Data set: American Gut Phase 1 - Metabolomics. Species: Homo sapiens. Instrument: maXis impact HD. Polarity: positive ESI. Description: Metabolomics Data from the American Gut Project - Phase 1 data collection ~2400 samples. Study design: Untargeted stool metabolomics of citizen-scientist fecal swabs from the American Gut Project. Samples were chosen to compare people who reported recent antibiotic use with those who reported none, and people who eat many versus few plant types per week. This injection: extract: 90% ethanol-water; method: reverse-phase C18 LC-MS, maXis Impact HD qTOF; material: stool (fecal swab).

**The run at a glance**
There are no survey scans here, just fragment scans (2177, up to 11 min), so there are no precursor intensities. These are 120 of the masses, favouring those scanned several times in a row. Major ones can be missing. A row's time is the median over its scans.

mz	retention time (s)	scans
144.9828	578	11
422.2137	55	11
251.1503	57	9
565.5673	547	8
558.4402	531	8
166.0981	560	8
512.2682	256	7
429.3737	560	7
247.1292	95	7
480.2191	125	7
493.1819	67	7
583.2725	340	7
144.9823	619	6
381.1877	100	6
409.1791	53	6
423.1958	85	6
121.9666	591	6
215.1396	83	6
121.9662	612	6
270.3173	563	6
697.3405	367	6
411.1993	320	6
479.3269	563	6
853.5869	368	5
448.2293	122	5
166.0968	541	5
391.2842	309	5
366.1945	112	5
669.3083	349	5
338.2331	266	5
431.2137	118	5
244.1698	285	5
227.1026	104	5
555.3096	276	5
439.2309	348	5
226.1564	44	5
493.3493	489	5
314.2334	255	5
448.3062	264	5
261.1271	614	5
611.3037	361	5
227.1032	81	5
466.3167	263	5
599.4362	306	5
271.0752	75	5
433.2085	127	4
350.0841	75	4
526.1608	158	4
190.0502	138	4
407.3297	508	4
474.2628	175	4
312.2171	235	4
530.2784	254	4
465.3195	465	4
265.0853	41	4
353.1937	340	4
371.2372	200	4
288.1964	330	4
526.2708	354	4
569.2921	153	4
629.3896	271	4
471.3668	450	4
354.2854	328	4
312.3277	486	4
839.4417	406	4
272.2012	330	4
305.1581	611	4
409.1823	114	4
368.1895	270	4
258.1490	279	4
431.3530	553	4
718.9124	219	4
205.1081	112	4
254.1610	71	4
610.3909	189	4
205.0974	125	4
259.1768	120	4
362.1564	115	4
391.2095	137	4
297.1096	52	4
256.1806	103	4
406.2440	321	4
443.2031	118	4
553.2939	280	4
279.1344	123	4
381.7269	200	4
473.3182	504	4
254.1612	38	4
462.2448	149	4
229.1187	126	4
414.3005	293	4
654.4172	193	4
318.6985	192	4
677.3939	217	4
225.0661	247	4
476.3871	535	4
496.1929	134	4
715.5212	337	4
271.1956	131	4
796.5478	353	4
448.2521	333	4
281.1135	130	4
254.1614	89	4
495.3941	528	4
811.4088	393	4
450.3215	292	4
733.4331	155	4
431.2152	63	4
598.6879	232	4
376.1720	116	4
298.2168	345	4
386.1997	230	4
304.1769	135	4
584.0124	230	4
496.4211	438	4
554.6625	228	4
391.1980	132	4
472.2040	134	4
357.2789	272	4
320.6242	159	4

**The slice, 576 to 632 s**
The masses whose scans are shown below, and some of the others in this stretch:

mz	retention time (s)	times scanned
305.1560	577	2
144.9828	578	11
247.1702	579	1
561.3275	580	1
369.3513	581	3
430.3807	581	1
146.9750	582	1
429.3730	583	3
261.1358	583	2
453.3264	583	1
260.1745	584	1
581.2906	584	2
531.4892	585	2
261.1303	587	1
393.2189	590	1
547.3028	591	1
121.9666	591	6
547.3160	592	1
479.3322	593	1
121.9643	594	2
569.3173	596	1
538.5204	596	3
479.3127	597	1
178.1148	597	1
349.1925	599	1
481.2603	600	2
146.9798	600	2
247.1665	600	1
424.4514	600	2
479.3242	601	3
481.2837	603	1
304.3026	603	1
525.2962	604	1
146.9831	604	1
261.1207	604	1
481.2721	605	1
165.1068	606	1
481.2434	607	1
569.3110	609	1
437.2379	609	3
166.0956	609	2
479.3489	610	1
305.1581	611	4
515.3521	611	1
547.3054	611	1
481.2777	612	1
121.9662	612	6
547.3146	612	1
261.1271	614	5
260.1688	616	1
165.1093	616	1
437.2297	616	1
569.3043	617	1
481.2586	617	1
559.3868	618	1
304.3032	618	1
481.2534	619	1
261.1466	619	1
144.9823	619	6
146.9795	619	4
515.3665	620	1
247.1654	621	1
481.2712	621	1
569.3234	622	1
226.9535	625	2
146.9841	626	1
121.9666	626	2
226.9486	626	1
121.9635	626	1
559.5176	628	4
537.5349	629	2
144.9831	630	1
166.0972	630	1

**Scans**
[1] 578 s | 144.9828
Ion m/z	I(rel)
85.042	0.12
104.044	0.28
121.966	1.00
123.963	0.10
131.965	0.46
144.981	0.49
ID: Ion formula probably C5H2N2NaS+. This scan alone may not settle the call. Some main peaks are unassigned, so the spectrum may be mixed.

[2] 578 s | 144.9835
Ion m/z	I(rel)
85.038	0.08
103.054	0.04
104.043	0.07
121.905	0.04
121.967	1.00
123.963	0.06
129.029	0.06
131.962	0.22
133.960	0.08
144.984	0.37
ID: Ion formula probably C5H2N2NaS+. This scan alone may not settle the call. Some main peaks are unassigned, so the spectrum may be mixed.

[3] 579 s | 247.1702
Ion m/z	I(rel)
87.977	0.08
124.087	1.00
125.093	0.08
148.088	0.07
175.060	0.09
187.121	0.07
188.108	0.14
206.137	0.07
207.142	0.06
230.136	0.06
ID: Ion formula probably C16H23O2+. This scan alone may not settle the call.

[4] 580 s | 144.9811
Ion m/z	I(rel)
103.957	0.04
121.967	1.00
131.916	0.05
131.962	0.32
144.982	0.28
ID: Reads as inorganic or metal-containing ion. (p = 0.80)

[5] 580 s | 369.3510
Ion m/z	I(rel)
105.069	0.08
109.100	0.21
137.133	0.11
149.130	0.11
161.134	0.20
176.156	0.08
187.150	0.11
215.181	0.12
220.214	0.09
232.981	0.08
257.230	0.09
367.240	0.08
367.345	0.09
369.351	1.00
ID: Ion formula C27H45+; adduct and structure open. This scan alone may not settle the call.

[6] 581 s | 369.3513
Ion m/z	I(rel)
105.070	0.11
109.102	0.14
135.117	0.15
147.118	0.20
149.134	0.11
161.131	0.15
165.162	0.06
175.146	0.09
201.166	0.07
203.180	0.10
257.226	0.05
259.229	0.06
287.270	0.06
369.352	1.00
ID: Small ions: 147.118 C11H15+, 135.117 C10H15+.

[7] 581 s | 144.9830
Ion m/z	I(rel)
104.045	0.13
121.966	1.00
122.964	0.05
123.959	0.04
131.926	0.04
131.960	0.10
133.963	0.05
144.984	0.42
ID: Reads as inorganic or metal-containing ion. (p = 0.80)

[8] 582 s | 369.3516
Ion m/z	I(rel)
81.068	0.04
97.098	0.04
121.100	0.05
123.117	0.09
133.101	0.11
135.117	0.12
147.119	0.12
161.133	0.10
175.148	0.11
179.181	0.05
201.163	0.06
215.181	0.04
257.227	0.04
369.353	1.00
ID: Ion formula C27H45+; adduct and structure open. This scan alone may not settle the call.

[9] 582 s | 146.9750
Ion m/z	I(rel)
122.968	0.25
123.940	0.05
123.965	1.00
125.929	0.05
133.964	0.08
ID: Reads as inorganic or metal-containing ion. (p = 0.80)

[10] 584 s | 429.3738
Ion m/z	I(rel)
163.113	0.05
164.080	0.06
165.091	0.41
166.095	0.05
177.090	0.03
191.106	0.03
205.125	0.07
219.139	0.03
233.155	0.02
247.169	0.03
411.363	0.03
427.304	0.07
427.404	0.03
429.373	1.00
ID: Ion formula C29H49O2+; adduct and structure open. This scan alone may not settle the call. (p = 0.97).
Peak formulas, by exact mass:
163.113 C11H15O+
165.091 C10H13O2+
233.155 C15H21O2+
247.169 C16H23O2+
411.363 C29H47O+ (H2O lost)
429.373 precursor

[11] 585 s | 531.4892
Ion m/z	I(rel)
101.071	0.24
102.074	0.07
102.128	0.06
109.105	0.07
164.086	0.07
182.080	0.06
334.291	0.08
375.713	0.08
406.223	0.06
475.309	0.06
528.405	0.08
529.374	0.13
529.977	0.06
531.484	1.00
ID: Small ions: 102.128 C6H16N+, 101.071 C4H9N2O+.

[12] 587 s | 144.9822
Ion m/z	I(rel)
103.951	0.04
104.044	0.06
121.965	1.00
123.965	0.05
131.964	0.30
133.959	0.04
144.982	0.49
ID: Reads as inorganic or metal-containing ion. (p = 0.80)

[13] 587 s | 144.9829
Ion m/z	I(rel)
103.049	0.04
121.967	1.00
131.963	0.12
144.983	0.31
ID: Reads as inorganic or metal-containing ion. (p = 0.80)

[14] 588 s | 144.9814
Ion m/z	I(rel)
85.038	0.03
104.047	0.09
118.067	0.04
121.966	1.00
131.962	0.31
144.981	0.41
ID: Ion formula probably C2H7ClO3P+. This scan alone may not settle the call. Some main peaks are unassigned, so the spectrum may be mixed.

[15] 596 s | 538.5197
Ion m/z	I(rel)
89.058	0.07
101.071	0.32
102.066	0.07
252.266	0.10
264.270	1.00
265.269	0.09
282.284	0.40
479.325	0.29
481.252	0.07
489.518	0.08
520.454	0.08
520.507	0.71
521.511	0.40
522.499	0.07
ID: Ion formula C34H68NO3+; adduct and structure open. This scan alone may not settle the call.

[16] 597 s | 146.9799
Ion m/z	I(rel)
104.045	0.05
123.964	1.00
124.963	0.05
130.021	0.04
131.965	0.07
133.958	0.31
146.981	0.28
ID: Reads as inorganic or metal-containing ion. (p = 0.80)

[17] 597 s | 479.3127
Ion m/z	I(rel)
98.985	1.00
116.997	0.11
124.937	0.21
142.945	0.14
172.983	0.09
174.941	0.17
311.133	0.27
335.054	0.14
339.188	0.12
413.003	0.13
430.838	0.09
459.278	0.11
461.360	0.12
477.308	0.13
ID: Ion formula probably C24H48O7P+. This scan alone may not settle the call.

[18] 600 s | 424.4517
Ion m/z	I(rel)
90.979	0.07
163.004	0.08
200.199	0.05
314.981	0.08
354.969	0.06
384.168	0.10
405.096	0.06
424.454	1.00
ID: Ion formula probably C28H58NO+. This scan alone may not settle the call.

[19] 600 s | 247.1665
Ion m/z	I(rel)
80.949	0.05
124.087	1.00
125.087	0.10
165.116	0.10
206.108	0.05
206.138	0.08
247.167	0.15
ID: Ion formula probably C12H19N6+. This scan alone may not settle the call. (p = 0.90).
Peak formulas, by exact mass:
124.087 C6H10N3+
247.167 precursor

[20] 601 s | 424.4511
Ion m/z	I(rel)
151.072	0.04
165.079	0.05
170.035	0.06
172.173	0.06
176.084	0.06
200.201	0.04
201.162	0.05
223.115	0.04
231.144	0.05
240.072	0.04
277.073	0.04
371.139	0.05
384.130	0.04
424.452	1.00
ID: Ion formula probably C28H58NO+. This scan alone may not settle the call.

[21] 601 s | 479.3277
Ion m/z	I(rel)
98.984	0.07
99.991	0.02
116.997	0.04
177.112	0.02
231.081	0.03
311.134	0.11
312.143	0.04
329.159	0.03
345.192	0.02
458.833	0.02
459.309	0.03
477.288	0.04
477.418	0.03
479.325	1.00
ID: No confident match or formula.

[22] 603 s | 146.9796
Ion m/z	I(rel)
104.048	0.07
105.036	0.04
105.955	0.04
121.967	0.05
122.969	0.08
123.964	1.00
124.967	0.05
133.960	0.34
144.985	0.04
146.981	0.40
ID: Reads as inorganic or metal-containing ion. (p = 0.80)

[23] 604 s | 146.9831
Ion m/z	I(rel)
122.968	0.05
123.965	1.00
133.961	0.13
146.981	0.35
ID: Reads as inorganic or metal-containing ion. (p = 0.80)

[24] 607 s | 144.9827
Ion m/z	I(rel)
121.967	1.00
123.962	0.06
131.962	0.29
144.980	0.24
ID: Reads as inorganic or metal-containing ion. (p = 0.80)

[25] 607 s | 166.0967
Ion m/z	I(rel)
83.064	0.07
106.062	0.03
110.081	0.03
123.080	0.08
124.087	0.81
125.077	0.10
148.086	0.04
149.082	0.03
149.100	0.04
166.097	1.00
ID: Mass differences fit C2H2O to 124.087. Small ions: 124.087 C6H10N3+, 123.080 C8H11O+.

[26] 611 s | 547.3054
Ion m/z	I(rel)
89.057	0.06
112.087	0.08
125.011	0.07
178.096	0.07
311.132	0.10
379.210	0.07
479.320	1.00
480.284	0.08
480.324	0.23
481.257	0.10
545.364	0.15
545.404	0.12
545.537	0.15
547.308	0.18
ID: Small ions: 112.087 C5H10N3+.

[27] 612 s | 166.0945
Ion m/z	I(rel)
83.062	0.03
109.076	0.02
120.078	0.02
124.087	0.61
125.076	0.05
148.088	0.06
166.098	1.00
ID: Small ions: 124.087 C6H10N3+.

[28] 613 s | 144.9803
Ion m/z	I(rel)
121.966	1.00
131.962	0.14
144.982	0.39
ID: Reads as inorganic or metal-containing ion. (p = 0.80)

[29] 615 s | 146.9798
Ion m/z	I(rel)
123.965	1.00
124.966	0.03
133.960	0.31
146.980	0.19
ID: Reads as inorganic or metal-containing ion. (p = 0.80)

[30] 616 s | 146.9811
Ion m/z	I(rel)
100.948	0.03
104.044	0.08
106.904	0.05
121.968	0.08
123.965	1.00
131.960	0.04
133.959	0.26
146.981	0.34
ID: Reads as inorganic or metal-containing ion. (p = 0.80)

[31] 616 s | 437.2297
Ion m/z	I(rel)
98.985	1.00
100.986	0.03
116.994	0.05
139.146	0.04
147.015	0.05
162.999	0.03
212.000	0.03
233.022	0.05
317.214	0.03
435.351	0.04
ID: Formula candidates: C20H38O8P+, score 0.16.

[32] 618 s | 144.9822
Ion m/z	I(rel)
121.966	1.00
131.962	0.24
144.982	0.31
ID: Reads as inorganic or metal-containing ion. (p = 0.80)

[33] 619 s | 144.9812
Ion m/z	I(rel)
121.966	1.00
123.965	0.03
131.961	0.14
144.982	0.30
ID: Reads as inorganic or metal-containing ion. (p = 0.80)

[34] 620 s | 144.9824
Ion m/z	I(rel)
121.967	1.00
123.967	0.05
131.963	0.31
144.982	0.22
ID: Reads as inorganic or metal-containing ion. (p = 0.80)

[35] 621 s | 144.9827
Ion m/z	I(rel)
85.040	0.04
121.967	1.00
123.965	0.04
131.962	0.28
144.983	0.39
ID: Reads as inorganic or metal-containing ion. (p = 0.80)

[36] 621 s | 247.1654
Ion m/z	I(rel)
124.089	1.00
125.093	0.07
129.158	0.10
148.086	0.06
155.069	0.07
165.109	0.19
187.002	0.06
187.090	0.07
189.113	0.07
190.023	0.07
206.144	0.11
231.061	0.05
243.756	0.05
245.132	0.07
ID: Ion formula probably C11H23N2O4+. This scan alone may not settle the call. (p = 0.77).
Peak formulas, by exact mass:
189.113 C9H17O4+ (C2H6N2 lost)

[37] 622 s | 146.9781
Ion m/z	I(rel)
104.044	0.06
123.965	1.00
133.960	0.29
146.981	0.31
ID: Reads as inorganic or metal-containing ion. (p = 0.80)

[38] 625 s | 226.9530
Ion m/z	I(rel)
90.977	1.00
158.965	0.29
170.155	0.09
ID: Reads as salt cluster ion. This scan alone may not settle the call. (p = 0.76)

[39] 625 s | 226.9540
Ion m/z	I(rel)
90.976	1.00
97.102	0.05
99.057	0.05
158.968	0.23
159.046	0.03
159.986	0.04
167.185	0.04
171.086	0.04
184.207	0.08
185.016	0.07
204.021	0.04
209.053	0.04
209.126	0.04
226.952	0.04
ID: Reads as salt cluster ion. (p = 0.97)

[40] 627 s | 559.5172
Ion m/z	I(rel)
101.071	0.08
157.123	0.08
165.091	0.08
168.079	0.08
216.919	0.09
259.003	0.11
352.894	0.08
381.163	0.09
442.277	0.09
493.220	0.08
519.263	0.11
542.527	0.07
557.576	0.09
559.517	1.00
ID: Ion formula probably C34H68N2NaO2+. Another ion of the same compound would help confirm this.

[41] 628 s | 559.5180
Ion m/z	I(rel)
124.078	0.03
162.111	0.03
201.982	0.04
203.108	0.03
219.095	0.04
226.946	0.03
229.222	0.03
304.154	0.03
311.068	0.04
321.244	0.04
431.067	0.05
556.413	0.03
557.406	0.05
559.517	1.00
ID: Ion formula probably C34H68N2NaO2+. Another ion of the same compound would help confirm this.

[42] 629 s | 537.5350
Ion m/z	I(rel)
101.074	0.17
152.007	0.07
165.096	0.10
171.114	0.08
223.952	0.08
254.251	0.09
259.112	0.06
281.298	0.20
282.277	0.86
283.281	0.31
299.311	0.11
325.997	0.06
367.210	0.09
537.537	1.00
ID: Ion formula C34H69N2O2+; adduct and structure open. This scan alone may not settle the call.

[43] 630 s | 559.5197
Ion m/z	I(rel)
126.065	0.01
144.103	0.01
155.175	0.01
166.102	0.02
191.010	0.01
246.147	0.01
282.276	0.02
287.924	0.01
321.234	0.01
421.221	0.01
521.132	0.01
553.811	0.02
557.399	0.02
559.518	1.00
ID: Ion formula probably C34H68N2NaO2+. Another ion of the same compound would help confirm this.

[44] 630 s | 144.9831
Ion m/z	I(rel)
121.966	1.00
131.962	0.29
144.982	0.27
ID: Reads as inorganic or metal-containing ion. (p = 0.80)

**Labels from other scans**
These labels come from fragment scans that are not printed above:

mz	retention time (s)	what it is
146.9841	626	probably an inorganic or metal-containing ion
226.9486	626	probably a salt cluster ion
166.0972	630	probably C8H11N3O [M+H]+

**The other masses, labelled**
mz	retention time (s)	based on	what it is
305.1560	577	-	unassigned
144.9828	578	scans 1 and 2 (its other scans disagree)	tentatively C5H2N2NaS+ (the spectrum may be mixed)
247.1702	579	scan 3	tentatively C16H23O2+
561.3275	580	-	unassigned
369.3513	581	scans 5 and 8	probably C27H45+
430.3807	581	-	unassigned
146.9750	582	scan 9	probably an inorganic or metal-containing ion
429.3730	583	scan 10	probably C29H49O2+
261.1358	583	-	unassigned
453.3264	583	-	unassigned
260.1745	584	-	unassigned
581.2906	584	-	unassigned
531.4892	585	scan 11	unassigned
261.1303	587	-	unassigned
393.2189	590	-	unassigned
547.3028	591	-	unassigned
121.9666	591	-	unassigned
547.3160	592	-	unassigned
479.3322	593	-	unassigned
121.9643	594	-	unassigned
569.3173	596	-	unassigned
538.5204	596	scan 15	probably C34H68NO3+
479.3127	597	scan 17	tentatively C24H48O7P+
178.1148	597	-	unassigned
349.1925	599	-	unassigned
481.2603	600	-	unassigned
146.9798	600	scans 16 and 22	probably an inorganic or metal-containing ion
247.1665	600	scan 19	tentatively C12H19N6+
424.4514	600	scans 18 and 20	tentatively C28H58NO+
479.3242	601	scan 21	unassigned
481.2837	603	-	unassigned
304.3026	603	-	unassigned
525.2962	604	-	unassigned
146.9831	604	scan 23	probably an inorganic or metal-containing ion
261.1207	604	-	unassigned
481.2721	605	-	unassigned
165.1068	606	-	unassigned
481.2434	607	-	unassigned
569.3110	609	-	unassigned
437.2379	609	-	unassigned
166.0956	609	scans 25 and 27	unassigned
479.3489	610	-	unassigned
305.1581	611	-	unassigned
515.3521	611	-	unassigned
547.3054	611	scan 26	unassigned
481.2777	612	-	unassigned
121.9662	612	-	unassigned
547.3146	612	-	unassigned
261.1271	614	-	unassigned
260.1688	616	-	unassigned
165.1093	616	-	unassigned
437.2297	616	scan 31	unassigned
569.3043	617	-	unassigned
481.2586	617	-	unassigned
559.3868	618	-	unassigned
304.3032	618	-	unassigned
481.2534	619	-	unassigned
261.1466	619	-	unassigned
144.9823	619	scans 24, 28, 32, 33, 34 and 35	probably an inorganic or metal-containing ion
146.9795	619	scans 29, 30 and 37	probably an inorganic or metal-containing ion
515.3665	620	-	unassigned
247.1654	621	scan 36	tentatively C11H23N2O4+
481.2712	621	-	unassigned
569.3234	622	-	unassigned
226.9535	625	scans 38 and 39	probably a salt cluster ion
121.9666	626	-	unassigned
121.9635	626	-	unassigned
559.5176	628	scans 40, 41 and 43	tentatively C34H68N2NaO2+
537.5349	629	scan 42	probably C34H69N2O2+
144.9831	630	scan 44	probably an inorganic or metal-containing ion